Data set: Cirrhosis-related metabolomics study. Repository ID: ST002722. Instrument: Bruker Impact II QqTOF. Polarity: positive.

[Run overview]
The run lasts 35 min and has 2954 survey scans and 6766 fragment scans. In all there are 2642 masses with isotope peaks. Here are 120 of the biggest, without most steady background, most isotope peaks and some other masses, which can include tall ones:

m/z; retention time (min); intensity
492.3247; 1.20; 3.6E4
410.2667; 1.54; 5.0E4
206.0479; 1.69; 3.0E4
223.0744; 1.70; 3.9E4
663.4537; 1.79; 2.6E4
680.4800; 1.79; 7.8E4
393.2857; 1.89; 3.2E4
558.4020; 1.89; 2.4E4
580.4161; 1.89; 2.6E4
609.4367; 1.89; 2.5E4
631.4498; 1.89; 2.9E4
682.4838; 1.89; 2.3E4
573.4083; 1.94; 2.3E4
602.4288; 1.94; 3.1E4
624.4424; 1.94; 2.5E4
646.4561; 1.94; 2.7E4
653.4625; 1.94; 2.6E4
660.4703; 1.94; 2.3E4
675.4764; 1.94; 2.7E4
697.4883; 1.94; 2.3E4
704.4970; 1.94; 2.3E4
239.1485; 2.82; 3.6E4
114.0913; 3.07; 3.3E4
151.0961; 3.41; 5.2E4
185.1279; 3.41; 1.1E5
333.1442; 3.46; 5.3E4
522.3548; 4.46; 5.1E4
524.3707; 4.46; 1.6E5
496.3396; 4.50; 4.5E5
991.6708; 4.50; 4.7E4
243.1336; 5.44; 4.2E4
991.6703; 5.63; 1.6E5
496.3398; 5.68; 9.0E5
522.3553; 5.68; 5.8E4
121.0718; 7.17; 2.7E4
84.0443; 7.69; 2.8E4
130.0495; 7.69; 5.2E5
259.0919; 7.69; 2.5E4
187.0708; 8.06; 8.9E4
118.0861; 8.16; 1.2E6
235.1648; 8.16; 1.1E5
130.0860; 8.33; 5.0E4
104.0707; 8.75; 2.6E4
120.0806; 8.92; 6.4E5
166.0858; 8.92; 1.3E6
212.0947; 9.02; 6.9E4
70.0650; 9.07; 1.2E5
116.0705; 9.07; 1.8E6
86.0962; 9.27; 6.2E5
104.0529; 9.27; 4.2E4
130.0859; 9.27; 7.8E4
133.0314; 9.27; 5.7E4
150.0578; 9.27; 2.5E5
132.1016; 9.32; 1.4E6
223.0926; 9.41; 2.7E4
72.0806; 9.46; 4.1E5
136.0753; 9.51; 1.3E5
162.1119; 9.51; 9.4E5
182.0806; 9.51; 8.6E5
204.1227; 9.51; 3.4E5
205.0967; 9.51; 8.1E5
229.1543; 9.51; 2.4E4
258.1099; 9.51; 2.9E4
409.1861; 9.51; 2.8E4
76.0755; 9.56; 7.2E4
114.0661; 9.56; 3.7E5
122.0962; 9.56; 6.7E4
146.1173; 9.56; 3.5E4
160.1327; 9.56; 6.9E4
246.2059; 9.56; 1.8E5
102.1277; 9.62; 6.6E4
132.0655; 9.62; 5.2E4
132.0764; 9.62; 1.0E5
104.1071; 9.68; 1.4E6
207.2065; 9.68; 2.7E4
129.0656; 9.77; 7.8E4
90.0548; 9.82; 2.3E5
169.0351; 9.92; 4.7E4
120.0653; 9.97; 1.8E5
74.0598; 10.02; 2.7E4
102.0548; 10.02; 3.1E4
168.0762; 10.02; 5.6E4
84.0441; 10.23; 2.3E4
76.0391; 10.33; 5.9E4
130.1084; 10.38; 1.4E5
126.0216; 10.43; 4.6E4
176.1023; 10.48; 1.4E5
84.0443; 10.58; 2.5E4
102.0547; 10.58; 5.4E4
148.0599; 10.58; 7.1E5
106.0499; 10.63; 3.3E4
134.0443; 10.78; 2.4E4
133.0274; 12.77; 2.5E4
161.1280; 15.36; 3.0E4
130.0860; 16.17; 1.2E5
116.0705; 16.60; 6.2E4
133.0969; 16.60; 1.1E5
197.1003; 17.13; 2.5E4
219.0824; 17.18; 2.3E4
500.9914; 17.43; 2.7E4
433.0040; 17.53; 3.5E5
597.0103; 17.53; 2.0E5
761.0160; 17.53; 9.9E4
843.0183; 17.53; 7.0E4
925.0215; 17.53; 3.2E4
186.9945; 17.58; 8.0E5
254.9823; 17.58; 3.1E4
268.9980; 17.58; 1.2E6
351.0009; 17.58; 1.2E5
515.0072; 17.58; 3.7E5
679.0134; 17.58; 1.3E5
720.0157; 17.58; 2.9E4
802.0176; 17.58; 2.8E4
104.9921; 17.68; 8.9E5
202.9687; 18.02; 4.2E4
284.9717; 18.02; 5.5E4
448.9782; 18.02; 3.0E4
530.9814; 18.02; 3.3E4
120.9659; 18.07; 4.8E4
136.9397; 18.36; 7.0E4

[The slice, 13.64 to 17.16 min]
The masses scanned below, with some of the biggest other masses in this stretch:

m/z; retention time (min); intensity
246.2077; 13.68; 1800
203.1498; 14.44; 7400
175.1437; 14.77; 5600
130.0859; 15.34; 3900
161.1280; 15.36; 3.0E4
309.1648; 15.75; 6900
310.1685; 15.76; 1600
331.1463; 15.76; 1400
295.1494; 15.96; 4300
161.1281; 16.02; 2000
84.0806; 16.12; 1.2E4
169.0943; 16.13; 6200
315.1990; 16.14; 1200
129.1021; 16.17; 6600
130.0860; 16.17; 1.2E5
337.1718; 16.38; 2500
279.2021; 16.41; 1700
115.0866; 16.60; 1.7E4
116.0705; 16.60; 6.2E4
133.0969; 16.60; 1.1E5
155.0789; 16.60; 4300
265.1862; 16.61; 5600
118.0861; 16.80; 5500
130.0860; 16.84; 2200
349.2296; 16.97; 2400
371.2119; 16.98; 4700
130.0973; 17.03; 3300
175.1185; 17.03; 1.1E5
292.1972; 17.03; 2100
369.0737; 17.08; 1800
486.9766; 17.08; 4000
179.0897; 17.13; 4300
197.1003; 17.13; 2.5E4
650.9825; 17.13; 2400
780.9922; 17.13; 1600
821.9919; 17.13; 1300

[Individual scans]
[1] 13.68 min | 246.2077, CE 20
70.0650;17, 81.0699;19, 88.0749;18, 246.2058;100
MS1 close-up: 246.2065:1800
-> C13H28NO3+; most likely C13H27NO3 as [M+H]+. No structure assigned.
Peak formulas, by exact mass: 70.0650 C4H8N+ (C9H20O3 lost); 81.0699 C6H9+; 88.0749 C4H10NO+ (C9H18O2 lost); 246.2058 precursor

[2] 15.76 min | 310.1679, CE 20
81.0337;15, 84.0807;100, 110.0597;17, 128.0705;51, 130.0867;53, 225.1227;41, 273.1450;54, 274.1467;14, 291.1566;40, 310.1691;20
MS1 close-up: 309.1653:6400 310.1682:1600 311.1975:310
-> Composition C12H25N2O7+; not identified further. The selected precursor is its M+1 isotope peak.

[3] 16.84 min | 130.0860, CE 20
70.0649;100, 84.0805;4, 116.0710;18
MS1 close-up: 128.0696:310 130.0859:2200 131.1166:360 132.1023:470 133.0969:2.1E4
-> C6H12NO2+; most likely C6H11NO2 as [M+H]+. No structure assigned.
Possible structures for C6H11NO2 [M+H]+ (probability): O=C(O)CC1CCCN1 (6%); Methyl D-prolinate, COC(=O)C1CCCN1 (4%); methyl 2-imino-3-methylbutanoate, COC(=O)C(=N)C(C)C (3%); other (87%)
Peak formulas, by exact mass: 70.0649 C4H8N+ (C2H4O2 lost); 84.0805 C5H10N+ (CH2O2 lost); 116.0710 C5H10NO2+ (CH2 lost)

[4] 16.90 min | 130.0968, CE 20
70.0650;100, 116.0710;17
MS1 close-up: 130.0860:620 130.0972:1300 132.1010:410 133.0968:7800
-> Composition C5H12N3O+; not identified further. May be an in-source fragment.
Peak formulas, by exact mass: 70.0650 C4H8N+ (CH4N2O lost)

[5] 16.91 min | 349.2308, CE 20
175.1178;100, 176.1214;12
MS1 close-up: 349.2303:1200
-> [2M+H]+ of C6H14N4O2, probably Arginine, NC(N)=NCCCC(N)C(=O)O. Likely class: Carboxylic acids and derivatives. This ion alone may not settle the call.
Peak formulas, by exact mass: 175.1178 C6H15N4O2+ (C6H14N4O2 lost)

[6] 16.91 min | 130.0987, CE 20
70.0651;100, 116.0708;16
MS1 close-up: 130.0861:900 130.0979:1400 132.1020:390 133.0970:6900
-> Composition C5H12N3O+; not identified further. May be an in-source fragment.
Peak formulas, by exact mass: 70.0651 C4H8N+ (CH4N2O lost)

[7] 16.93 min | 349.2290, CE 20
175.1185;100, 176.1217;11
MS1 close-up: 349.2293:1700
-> [2M+H]+ of C6H14N4O2; best candidate, uncertain: Arginine, NC(N)=NCCCC(N)C(=O)O. This ion alone may not settle the call.
Peak formulas, by exact mass: 175.1185 C6H15N4O2+ (C6H14N4O2 lost)

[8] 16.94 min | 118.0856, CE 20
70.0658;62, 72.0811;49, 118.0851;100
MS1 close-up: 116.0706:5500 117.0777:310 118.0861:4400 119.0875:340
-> Ion formula probably C5H12NO2+. A better scan would help confirm this.
Peak formulas, by exact mass: 70.0658 C4H8N+ (CH4O2 lost); 72.0811 C4H10N+ (CH2O2 lost); 118.0851 precursor

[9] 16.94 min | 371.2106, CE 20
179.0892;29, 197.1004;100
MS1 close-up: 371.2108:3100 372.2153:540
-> Appears at about the same time as scan 5, and the two masses fit one molecule, C6H14N4O2, as [2M+H]+ there and [2M+Na]+ here. So this ion is probably C12H28N8NaO4+.

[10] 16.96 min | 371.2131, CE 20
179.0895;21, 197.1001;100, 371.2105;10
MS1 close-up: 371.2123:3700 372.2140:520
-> Comes out with scan 5, and together they fit one molecule, C6H14N4O2, as [2M+H]+ there and [2M+Na]+ here. So this ion is probably C12H28N8NaO4+.

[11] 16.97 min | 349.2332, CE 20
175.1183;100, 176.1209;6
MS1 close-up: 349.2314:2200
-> [2M+H]+ of C6H14N4O2; a weak lead is Arginine, NC(N)=NCCCC(N)C(=O)O or something close to it. This ion alone may not settle the call.
Peak formulas, by exact mass: 175.1183 C6H15N4O2+ (C6H14N4O2 lost)

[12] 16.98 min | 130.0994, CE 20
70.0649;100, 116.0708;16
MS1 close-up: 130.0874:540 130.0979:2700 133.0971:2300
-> Composition C5H12N3O+; not identified further.
Peak formulas, by exact mass: 70.0649 C4H8N+ (CH4N2O lost)

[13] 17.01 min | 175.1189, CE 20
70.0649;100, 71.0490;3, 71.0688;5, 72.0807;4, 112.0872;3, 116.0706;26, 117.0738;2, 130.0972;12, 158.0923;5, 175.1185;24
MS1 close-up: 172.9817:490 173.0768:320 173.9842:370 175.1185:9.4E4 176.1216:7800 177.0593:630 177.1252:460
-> Appears at about the same time as scan 5, and the two masses fit one molecule, C6H14N4O2, as [2M+H]+ there and [M+H]+ here. [M+H]+ of C6H14N4O2; a weak lead is Arginine, NC(N)=NCCCC(N)C(=O)O or something close to it. Likely class: Carboxylic acids and derivatives.
Possible structures for C6H14N4O2 [M+H]+ (probability): Arginine, NC(N)=NCCCC(N)C(=O)O (34%); other (66%)
Peak formulas, by exact mass: 70.0649 C4H8N+ (C2H7N3O2 lost); 72.0807 C4H10N+ (C2H5N3O2 lost); 116.0706 C5H10NO2+ (CH5N3 lost); 130.0972 C5H12N3O+ (CH3NO lost); 158.0923 C6H12N3O2+ (NH3 lost); 175.1185 precursor

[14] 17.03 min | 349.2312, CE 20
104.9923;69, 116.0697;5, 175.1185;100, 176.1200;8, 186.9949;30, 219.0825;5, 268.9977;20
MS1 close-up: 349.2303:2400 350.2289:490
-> [2M+H]+ of C6H14N4O2; a weak lead is Arginine, NC(N)=NCCCC(N)C(=O)O or something close to it. This ion alone may not settle the call.
Peak formulas, by exact mass: 116.0697 C5H10NO2+; 175.1185 C6H15N4O2+ (C6H14N4O2 lost)

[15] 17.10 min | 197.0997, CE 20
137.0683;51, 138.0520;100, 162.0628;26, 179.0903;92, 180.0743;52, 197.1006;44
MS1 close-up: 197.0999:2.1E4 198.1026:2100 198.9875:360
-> [M+Na]+ of C6H14N4O2, probably Arginine, NC(N)=NCCCC(N)C(=O)O. Likely class: Carboxylic acids and derivatives.
Possible structures for C6H14N4O2 [M+Na]+ (probability): Arginine, NC(N)=NCCCC(N)C(=O)O (78%); other (22%)
Peak formulas, by exact mass: 137.0683 C5H10N2NaO+ (CH4N2O lost); 138.0520 C5H9NNaO2+ (CH5N3 lost); 179.0903 C6H12N4NaO+ (H2O lost); 180.0743 C6H11N3NaO2+ (NH3 lost); 197.1006 precursor

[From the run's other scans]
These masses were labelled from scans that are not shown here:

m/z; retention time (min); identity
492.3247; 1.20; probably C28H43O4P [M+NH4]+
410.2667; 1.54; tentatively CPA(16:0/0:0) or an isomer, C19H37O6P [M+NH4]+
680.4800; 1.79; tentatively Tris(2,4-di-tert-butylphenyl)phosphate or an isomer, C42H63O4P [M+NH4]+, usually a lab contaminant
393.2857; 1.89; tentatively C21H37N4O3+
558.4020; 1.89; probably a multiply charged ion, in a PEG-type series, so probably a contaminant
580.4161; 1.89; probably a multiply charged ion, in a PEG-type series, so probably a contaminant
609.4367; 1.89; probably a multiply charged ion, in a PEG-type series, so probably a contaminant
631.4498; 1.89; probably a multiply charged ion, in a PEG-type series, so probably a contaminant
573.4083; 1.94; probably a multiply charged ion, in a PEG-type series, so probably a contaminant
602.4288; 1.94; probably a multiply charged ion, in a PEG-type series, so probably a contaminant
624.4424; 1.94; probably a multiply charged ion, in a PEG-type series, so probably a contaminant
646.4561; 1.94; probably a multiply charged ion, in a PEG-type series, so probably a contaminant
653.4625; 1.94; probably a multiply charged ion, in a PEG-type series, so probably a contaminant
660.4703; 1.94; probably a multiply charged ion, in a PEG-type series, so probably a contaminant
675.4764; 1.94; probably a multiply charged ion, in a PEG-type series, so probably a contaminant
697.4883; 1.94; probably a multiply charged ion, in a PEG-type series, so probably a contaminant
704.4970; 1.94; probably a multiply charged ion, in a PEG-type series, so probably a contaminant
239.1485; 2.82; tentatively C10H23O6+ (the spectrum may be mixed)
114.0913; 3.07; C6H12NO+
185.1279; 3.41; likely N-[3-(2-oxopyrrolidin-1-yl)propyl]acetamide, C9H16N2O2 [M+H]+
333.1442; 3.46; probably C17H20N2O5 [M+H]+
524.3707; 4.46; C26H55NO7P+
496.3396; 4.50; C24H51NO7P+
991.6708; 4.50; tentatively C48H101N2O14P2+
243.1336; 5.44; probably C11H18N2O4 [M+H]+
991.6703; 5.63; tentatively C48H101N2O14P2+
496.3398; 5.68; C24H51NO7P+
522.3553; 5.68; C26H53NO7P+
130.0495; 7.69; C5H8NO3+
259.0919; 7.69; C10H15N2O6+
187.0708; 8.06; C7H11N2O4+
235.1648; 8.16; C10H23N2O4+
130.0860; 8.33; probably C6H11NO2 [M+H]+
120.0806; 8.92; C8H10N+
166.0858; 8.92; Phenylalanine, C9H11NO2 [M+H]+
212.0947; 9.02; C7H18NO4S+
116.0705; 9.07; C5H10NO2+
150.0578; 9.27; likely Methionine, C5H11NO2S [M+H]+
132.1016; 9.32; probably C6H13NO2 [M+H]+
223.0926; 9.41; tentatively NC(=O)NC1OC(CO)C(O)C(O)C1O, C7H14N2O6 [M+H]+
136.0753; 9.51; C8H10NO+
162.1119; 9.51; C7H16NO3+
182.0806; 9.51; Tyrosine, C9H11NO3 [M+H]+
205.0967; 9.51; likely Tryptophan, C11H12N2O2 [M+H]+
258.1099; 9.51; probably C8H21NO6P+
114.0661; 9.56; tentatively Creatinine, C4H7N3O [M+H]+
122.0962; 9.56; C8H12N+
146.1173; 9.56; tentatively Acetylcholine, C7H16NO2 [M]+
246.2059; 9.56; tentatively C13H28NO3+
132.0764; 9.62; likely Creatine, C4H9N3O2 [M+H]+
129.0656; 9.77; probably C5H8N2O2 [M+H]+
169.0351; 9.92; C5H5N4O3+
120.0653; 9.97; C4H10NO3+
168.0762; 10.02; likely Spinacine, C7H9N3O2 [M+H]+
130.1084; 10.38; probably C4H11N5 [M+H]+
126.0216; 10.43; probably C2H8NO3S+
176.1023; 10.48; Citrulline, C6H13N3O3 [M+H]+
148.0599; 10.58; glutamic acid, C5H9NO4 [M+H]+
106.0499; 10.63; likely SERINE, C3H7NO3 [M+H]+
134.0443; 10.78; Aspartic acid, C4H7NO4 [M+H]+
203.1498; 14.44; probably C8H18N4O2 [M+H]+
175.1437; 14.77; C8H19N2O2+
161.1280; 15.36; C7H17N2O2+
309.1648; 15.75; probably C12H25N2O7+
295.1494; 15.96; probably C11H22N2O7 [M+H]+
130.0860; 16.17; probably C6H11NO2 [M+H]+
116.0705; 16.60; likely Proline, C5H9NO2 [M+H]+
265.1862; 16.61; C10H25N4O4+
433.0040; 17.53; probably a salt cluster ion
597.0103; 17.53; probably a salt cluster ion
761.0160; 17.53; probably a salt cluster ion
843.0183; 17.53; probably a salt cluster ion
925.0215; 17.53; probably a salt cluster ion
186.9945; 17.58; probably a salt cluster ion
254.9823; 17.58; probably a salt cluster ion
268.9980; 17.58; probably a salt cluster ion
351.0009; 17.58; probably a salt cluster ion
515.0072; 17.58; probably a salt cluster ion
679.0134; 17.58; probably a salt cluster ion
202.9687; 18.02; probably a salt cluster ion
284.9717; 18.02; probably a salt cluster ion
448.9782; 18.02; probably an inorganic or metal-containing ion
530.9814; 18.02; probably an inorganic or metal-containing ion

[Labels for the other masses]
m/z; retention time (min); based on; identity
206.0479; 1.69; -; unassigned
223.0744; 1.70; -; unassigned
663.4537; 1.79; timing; probably [M+H]+ of the molecule that gives 680.4800 (tentatively Tris(2,4-di-tert-butylphenyl)phosphate or an isomer), usually a lab contaminant
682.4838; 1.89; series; probably an ethoxylated polymer, one of a series 44.026 Da apart in neutral mass
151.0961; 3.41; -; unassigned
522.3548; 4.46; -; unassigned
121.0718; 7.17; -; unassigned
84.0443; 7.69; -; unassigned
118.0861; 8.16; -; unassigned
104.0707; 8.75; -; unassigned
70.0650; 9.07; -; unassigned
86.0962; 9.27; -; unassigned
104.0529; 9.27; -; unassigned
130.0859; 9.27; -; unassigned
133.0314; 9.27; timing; probably [M+H-NH3]+ of the molecule that gives 150.0578 (likely Methionine)
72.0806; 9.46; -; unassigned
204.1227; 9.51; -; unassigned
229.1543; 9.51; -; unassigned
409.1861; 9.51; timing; probably [2M+H]+ of the molecule that gives 205.0967 (likely Tryptophan)
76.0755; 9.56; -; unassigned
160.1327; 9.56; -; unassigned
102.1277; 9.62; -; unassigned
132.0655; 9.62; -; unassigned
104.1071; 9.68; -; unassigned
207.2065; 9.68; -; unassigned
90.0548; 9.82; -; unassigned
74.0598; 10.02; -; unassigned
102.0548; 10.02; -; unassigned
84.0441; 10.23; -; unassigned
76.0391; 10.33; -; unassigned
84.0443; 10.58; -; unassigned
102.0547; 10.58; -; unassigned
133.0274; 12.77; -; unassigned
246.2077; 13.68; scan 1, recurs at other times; probably C13H27NO3 [M+H]+ (perhaps background, or a peak's tail)
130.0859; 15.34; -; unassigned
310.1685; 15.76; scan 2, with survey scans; probably an isotope peak of 309.1648
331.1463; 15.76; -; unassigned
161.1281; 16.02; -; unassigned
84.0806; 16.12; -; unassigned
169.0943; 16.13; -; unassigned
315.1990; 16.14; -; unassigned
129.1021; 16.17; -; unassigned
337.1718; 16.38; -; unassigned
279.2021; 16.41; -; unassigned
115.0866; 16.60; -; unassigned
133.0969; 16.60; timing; probably [M+NH4]+ of the molecule that gives 116.0705 (likely Proline)
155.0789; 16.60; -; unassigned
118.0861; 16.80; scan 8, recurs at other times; tentatively C5H12NO2+ (perhaps background, or a peak's tail)
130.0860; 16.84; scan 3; probably C6H11NO2 [M+H]+
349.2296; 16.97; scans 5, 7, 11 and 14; likely Arginine, C6H14N4O2 [2M+H]+
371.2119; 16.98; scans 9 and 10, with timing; probably [2M+Na]+ of the molecule that gives 349.2296 (likely Arginine)
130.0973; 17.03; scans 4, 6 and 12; C5H12N3O+
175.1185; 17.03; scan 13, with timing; probably [M+H]+ of the molecule that gives 349.2296 (likely Arginine)
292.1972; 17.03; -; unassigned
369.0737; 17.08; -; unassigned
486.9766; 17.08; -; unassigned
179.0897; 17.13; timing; probably an in-source fragment of the molecule that gives 197.1003 (likely Arginine)
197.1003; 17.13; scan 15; likely Arginine, C6H14N4O2 [M+Na]+
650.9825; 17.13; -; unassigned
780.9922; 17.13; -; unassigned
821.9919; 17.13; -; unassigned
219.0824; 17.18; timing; probably [M+2Na-H]+ of the molecule that gives 197.1003 (likely Arginine)
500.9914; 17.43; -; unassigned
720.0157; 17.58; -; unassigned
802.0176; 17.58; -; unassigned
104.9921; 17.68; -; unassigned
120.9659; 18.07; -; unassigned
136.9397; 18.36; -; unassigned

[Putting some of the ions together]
- At 1.79 min, 2 masses probably come from one molecule, tentatively Tris(2,4-di-tert-butylphenyl)phosphate or an isomer (C42H63O4P), usually a lab contaminant: 680.4800 [M+NH4]+ and 663.4537 [M+H]+.
- At 9.27 min, 2 masses probably come from one molecule, likely Methionine (C5H11NO2S): 150.0578 [M+H]+ and 133.0314 [M+H-NH3]+.
- At 9.51 min, 2 masses probably come from one molecule, likely Tryptophan (C11H12N2O2): 205.0967 [M+H]+ and 409.1861 [2M+H]+.
- At 16.60 min, 2 masses probably come from one molecule, likely Proline (C5H9NO2): 116.0705 [M+H]+ and 133.0969 [M+NH4]+.
- At 16.97 min, 3 masses probably come from one molecule, likely Arginine (C6H14N4O2): 349.2296 [2M+H]+, 175.1185 [M+H]+ and 371.2119 [2M+Na]+.
- At 17.13 min, 3 masses probably come from one molecule, likely Arginine (C6H14N4O2): 197.1003 [M+Na]+, 219.0824 [M+2Na-H]+ and 179.0897 fragment.